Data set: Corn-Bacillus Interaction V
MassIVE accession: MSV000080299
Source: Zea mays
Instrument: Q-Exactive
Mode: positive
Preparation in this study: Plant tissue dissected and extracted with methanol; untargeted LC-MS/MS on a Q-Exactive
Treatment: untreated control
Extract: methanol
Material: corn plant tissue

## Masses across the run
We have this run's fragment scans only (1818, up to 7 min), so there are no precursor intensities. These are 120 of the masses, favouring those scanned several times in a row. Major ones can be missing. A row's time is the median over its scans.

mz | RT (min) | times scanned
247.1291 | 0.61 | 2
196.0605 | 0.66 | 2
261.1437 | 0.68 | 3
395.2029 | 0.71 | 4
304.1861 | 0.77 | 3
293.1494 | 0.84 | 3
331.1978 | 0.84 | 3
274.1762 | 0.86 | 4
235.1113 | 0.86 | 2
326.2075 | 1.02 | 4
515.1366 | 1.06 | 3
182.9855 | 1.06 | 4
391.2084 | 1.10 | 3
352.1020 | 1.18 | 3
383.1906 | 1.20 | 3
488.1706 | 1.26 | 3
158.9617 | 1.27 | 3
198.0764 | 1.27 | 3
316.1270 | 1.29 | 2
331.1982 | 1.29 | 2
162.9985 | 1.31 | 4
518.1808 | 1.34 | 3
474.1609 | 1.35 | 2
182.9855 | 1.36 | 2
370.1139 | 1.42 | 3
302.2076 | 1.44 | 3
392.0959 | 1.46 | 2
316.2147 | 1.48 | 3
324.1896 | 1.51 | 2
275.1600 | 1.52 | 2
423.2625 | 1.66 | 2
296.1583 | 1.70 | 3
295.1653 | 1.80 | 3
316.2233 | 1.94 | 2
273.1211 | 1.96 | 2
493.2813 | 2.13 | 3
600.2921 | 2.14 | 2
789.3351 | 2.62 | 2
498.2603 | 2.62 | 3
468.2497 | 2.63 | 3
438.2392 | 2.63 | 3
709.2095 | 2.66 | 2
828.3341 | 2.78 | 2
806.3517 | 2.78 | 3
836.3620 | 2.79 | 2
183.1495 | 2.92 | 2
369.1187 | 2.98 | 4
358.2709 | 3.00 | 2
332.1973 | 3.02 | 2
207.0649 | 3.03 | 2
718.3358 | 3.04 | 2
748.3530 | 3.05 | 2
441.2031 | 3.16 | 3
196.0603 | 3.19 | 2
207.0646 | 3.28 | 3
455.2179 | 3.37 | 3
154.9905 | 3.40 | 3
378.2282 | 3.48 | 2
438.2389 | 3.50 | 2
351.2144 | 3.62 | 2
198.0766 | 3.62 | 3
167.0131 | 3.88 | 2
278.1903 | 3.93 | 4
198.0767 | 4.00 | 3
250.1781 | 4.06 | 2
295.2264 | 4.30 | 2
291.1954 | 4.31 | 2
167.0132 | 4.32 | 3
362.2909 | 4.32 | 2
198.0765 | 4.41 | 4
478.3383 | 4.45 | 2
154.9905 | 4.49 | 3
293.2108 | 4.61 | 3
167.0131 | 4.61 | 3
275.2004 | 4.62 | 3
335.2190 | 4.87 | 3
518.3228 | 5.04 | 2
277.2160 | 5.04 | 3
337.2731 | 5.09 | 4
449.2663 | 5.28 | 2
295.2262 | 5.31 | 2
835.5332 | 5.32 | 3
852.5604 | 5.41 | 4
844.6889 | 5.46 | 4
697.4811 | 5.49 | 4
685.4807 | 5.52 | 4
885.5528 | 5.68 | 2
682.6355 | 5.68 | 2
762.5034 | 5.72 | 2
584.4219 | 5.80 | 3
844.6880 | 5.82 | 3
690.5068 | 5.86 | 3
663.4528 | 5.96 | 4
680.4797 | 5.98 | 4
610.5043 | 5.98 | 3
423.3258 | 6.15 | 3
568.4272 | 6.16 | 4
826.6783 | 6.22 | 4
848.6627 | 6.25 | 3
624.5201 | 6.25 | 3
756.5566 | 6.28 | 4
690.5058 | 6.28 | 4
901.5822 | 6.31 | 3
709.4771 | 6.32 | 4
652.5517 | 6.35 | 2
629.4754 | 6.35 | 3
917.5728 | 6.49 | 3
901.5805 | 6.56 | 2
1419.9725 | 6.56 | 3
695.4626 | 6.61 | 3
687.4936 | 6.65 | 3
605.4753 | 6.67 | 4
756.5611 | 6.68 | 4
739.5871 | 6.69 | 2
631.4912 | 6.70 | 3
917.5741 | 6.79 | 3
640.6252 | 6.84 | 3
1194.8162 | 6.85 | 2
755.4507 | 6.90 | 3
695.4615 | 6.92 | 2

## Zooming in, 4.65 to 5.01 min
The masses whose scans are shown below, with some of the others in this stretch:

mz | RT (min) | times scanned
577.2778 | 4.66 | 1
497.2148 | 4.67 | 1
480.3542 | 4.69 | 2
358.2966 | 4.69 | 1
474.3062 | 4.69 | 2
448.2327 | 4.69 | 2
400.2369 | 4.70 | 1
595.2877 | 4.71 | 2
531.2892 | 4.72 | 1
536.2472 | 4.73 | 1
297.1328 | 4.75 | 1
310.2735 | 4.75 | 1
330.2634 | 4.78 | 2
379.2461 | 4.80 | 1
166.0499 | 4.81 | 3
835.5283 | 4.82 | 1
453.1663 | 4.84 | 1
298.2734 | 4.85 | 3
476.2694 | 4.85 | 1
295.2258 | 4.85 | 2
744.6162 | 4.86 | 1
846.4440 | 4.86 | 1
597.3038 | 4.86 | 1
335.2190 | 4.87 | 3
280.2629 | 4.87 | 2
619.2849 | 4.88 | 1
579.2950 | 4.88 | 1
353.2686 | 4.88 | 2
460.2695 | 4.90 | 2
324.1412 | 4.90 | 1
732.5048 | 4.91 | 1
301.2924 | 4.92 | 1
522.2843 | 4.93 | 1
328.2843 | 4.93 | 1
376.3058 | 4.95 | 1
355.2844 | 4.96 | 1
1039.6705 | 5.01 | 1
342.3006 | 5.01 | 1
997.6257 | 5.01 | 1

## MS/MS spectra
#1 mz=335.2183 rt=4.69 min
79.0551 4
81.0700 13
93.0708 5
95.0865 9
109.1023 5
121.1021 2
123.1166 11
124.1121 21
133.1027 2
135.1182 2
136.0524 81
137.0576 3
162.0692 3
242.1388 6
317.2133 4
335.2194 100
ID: Ion formula probably C18H32NaO4+. A better scan would help confirm this. Estimated probability 0.75.
Peaks:
- 335.2194 C18H32NaO4+ precursor
- 136.0524 C8H8O2+•
- 123.1166 C9H15+
- 109.1023 C8H13+
- 95.0865 C7H11+
- 93.0708 C7H9+
- 81.0700 C6H9+
- 79.0551 C6H7+

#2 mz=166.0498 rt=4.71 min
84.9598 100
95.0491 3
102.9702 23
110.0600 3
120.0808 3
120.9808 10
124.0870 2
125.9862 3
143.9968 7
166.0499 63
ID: Probably not a sample metabolite as such: calcium adduct ion, CaC2H12N3O3+. Estimated probability 0.59.

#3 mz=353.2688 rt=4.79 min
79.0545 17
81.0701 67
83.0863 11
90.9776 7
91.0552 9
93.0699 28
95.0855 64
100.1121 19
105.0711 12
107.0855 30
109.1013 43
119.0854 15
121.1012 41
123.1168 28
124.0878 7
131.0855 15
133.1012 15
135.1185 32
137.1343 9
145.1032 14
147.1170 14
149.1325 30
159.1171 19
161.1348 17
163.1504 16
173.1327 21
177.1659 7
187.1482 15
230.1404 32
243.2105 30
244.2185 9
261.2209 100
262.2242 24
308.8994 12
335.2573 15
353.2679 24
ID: A weak lead: MG 18:3, C21H36O4, [M+H]+. Estimated probability 0.56.
Peaks:
- 353.2679 C21H37O4+ precursor
- 335.2573 C21H35O3+ loss of H2O
- 261.2209 C18H29O+ loss of C3H8O3
- 243.2105 C18H27+
- 187.1482 C14H19+
- 173.1327 C13H17+
- 159.1171 C12H15+
- 149.1325 C11H17+
- 147.1170 C11H15+
- 133.1012 C10H13+
- 131.0855 C10H11+
- 123.1168 C9H15+
- 121.1012 C9H13+
- 119.0854 C9H11+
- 109.1013 C8H13+
- 107.0855 C8H11+
- 105.0711 C8H9+
- 95.0855 C7H11+
- 93.0699 C7H9+
- 91.0552 C7H7+
- 83.0863 C6H11+
- 81.0701 C6H9+
- 79.0545 C6H7+

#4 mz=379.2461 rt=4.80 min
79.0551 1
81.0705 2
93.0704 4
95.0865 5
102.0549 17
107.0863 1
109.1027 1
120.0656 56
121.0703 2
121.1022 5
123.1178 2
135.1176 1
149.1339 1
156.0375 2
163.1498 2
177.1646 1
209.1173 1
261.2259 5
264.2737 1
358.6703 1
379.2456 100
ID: Ion formula C20H36NaO5+; adduct and structure open. This ion alone may not settle the call.

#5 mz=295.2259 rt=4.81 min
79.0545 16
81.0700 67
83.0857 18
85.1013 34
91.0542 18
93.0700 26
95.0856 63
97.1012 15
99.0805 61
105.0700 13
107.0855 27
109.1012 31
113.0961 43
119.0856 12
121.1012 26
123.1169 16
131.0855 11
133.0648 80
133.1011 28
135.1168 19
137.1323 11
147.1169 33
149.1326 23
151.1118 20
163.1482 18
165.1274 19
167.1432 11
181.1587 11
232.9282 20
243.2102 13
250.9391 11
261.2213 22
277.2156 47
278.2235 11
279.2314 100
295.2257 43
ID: Ion formula C18H31O3+; adduct and structure open. Estimated probability 1.00.
Peaks:
- 295.2257 C18H31O3+ precursor
- 278.2235 C18H30O2+•
- 277.2156 C18H29O2+ loss of H2O
- 181.1587 C12H21O+
- 167.1432 C11H19O+
- 165.1274 C11H17O+
- 163.1482 C12H19+
- 151.1118 C10H15O+
- 149.1326 C11H17+
- 147.1169 C11H15+
- 137.1323 C10H17+
- 135.1168 C10H15+
- 133.1011 C10H13+
- 133.0648 C9H9O+
- 131.0855 C10H11+
- 123.1169 C9H15+
- 121.1012 C9H13+
- 119.0856 C9H11+
- 113.0961 C7H13O+
- 109.1012 C8H13+
- 107.0855 C8H11+
- 105.0700 C8H9+
- 99.0805 C6H11O+
- 97.1012 C7H13+
- 95.0856 C7H11+
- 93.0700 C7H9+
- 91.0542 C7H7+
- 85.1013 C6H13+
- 83.0857 C6H11+
- 81.0700 C6H9+
- 79.0545 C6H7+

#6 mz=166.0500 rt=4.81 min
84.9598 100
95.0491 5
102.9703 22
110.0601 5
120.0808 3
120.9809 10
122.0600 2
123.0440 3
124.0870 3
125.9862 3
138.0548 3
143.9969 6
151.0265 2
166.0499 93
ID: Probably not a sample metabolite as such: calcium adduct ion, CaC2H12N3O3+. Estimated probability 0.59.

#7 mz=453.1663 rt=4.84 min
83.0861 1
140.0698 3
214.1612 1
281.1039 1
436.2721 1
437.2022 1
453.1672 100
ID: Ion formula probably C24H30KO6+. A better scan would help confirm this.

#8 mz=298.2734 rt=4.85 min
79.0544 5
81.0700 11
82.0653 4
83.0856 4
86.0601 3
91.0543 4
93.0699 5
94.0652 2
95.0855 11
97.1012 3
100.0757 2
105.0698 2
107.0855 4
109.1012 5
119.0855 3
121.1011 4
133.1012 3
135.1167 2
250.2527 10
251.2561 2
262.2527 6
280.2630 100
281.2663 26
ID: A weak lead: SPB 18:2;O2, C18H35NO2, [M+H]+. Estimated probability 0.61.
Peaks:
- 280.2630 C18H34NO+ loss of H2O
- 262.2527 C18H32N+ loss of 2 H2O
- 250.2527 C17H32N+ loss of CH4O2
- 109.1012 C8H13+
- 95.0855 C7H11+
- 93.0699 C7H9+
- 83.0856 C6H11+
- 82.0653 C5H8N+
- 81.0700 C6H9+
- 79.0544 C6H7+

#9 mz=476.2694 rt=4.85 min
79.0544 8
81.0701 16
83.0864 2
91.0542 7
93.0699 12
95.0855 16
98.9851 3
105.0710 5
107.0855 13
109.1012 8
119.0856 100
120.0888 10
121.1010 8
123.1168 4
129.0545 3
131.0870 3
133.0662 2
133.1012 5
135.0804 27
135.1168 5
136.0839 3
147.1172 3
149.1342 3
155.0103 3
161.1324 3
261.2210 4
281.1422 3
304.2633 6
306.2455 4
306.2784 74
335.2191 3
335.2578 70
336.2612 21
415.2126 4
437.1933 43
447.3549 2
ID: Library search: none. No formula scored well. Small ions: 133.1012 C10H13+, 121.1010 C9H13+, 119.0856 C9H11+, 109.1012 C8H13+, 107.0855 C8H11+, 95.0855 C7H11+, 93.0699 C7H9+, 91.0542 C7H7+, 81.0701 C6H9+, 79.0544 C6H7+.

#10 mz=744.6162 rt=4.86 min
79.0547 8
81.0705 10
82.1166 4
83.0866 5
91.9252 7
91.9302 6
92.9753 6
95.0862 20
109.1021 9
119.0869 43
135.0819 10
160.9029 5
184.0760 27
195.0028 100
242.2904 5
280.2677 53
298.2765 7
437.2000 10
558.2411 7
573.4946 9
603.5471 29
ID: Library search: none. No formula scored well. Small ions: 109.1021 C8H13+, 95.0862 C7H11+, 81.0705 C6H9+, 79.0547 C6H7+.

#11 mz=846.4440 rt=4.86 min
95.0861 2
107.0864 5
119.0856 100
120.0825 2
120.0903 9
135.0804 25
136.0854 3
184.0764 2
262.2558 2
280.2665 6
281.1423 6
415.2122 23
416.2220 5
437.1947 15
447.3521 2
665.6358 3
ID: Ion formula probably C48H64NO12+. This ion alone may not settle the call. Estimated probability 0.69.
Peaks:
- 437.1947 C26H29O6+
- 416.2220 C27H30NO3+
- 415.2122 C24H31O6+
- 135.0804 C9H11O+
- 119.0856 C9H11+
- 107.0864 C8H11+

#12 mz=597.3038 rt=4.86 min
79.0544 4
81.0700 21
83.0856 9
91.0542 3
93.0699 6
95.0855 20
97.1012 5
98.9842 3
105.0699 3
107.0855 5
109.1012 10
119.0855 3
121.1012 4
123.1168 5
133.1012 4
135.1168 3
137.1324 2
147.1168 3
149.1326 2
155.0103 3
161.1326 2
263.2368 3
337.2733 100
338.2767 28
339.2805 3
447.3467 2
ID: A weak lead: LPI 18:2, C27H49O12P, [M+H]+. Estimated probability 0.65.
Peaks:
- 337.2733 C21H37O3+
- 133.1012 C10H13+
- 123.1168 C9H15+
- 121.1012 C9H13+
- 109.1012 C8H13+
- 107.0855 C8H11+
- 97.1012 C7H13+
- 95.0855 C7H11+
- 93.0699 C7H9+
- 83.0856 C6H11+
- 81.0700 C6H9+
- 79.0544 C6H7+

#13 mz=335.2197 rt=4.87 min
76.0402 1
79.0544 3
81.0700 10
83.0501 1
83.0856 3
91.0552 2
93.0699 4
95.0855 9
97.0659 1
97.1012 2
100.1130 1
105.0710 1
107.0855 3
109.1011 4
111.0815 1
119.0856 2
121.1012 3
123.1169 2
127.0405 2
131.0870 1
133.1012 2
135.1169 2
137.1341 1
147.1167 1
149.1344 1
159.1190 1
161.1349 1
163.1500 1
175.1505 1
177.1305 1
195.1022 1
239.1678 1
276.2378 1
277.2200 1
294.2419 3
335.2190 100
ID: Likely formula C18H32O4 ([M+Na]+, ion C18H32NaO4+). Estimated probability 0.88.
Peaks:
- 335.2190 C18H32NaO4+ precursor
- 195.1022 C11H15O3+
- 147.1167 C11H15+
- 135.1169 C10H15+
- 133.1012 C10H13+
- 123.1169 C9H15+
- 121.1012 C9H13+
- 119.0856 C9H11+
- 111.0815 C7H11O+
- 109.1011 C8H13+
- 107.0855 C8H11+
- 105.0710 C8H9+
- 97.1012 C7H13+
- 97.0659 C6H9O+
- 95.0855 C7H11+
- 93.0699 C7H9+
- 91.0552 C7H7+
- 83.0856 C6H11+
- 83.0501 C5H7O+
- 81.0700 C6H9+
- 79.0544 C6H7+

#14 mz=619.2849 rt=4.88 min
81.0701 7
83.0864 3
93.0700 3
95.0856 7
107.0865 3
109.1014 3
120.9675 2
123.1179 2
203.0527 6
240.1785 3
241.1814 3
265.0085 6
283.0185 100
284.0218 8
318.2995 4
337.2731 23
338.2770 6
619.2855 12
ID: Elutes with scan 12, and together they fit one molecule, C27H49O12P, as [M+H]+ there and [M+Na]+ here. [M+Na]+ of LPI 18:2, C27H49O12P. Estimated probability 0.92.
Peaks:
- 619.2855 C27H49NaO12P+ precursor
- 283.0185 C6H13NaO9P+
- 265.0085 C6H11NaO8P+
- 203.0527 C6H12NaO6+
- 95.0856 C7H11+
- 81.0701 C6H9+

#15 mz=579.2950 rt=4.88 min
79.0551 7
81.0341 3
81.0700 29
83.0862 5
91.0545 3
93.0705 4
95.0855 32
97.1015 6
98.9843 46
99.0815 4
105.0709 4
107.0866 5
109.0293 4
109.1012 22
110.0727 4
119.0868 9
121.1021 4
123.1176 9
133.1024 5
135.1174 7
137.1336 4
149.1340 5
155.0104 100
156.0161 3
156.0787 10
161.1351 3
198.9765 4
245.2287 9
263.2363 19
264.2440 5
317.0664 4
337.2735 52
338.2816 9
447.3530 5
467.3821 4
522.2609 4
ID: Comes out with scan 12, and the two masses fit one molecule, C27H49O12P, as [M+H]+ there and [M+H-H2O]+ here. That would make the ion C27H48O11P+.
Peaks:
- 337.2735 C21H37O3+
- 263.2363 C18H31O+
- 155.0104 C3H8O5P+
- 135.1174 C10H15+
- 123.1176 C9H15+
- 109.1012 C8H13+
- 107.0866 C8H11+
- 105.0709 C8H9+
- 98.9843 H4O4P+
- 97.1015 C7H13+
- 95.0855 C7H11+
- 93.0705 C7H9+
- 83.0862 C6H11+
- 81.0700 C6H9+
- 79.0551 C6H7+

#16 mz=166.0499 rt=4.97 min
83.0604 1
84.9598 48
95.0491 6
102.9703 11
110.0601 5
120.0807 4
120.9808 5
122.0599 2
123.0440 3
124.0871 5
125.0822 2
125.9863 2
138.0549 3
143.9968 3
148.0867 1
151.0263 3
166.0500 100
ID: Probably not a sample metabolite as such: calcium adduct ion, CaC2H12N3O3+. Estimated probability 0.59.

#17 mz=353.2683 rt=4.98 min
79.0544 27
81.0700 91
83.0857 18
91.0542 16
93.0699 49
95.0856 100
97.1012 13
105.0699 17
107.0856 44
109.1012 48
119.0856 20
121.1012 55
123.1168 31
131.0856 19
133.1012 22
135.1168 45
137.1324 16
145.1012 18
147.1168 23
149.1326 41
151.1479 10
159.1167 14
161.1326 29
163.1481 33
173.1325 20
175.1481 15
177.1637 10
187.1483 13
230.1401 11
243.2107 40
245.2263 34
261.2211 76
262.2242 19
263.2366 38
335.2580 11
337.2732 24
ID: A weak lead: MG 18:3, C21H36O4, [M+H]+. Estimated probability 0.56.
Peaks:
- 335.2580 C21H35O3+ loss of H2O
- 263.2366 C18H31O+ loss of C3H6O3
- 261.2211 C18H29O+ loss of C3H8O3
- 245.2263 C18H29+
- 243.2107 C18H27+
- 187.1483 C14H19+
- 177.1637 C13H21+
- 175.1481 C13H19+
- 173.1325 C13H17+
- 163.1481 C12H19+
- 161.1326 C12H17+
- 159.1167 C12H15+
- 151.1479 C11H19+
- 149.1326 C11H17+
- 147.1168 C11H15+
- 145.1012 C11H13+
- 137.1324 C10H17+
- 135.1168 C10H15+
- 133.1012 C10H13+
- 131.0856 C10H11+
- 123.1168 C9H15+
- 121.1012 C9H13+
- 119.0856 C9H11+
- 109.1012 C8H13+
- 107.0856 C8H11+
- 105.0699 C8H9+
- 97.1012 C7H13+
- 95.0856 C7H11+
- 93.0699 C7H9+
- 91.0542 C7H7+
- 83.0857 C6H11+
- 81.0700 C6H9+
- 79.0544 C6H7+

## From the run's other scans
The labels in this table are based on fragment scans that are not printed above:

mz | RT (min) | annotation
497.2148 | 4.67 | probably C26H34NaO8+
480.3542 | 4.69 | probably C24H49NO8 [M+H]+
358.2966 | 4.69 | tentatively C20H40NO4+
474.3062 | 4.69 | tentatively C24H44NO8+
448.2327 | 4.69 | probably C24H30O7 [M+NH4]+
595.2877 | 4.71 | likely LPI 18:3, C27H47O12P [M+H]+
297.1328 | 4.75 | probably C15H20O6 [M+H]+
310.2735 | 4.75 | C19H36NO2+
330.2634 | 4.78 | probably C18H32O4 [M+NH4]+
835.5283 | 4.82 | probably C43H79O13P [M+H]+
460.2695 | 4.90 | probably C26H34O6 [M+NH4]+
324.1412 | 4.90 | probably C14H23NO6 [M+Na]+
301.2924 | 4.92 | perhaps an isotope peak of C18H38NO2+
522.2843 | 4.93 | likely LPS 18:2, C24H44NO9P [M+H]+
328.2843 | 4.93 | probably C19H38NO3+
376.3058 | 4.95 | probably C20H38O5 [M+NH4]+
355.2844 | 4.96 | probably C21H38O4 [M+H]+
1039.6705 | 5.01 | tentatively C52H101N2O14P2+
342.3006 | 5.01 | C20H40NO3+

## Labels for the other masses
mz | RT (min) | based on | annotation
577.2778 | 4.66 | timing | probably [M+H-H2O]+ of the molecule that gives 595.2877 (likely LPI 18:3)
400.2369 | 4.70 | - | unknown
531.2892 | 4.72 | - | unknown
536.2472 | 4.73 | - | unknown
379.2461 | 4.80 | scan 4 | probably C20H36NaO5+
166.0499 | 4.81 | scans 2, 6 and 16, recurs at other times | probably a calcium adduct ion (perhaps background, or a peak's tail)
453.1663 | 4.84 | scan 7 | tentatively C24H30KO6+
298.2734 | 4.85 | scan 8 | tentatively SPB 18:2;O2, C18H35NO2 [M+H]+
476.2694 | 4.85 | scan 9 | unknown
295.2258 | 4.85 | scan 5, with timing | probably [M+H-H2O]+ of the molecule that gives 330.2634 (C18H32O4)
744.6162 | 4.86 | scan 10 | unknown
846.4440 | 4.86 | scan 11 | tentatively C48H64NO12+
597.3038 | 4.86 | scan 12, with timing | probably [M+H]+ of the molecule that gives 619.2849 (LPI 18:2)
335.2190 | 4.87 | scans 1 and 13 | probably C18H32O4 [M+Na]+
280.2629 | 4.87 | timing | probably [M+H-H2O]+ of the molecule that gives 298.2734 (tentatively SPB 18:2;O2)
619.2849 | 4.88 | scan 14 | LPI 18:2, C27H49O12P [M+Na]+
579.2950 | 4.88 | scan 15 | tentatively C27H48O11P+
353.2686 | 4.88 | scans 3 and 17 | tentatively MG 18:3, C21H36O4 [M+H]+
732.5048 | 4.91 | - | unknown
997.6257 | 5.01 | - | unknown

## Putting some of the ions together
- At 4.71 min, 2 masses probably come from one molecule, likely LPI 18:3 (C27H47O12P): 595.2877 [M+H]+ and 577.2778 [M+H-H2O]+.
- At 4.78 min, 2 masses probably come from one molecule, C18H32O4: 330.2634 [M+NH4]+ and 295.2258 [M+H-H2O]+.
- At 4.85 min, 2 masses probably come from one molecule, tentatively SPB 18:2;O2 (C18H35NO2): 298.2734 [M+H]+ and 280.2629 [M+H-H2O]+.
- At 4.88 min, 2 masses probably come from one molecule, LPI 18:2 (C27H49O12P): 619.2849 [M+Na]+ and 597.3038 [M+H]+.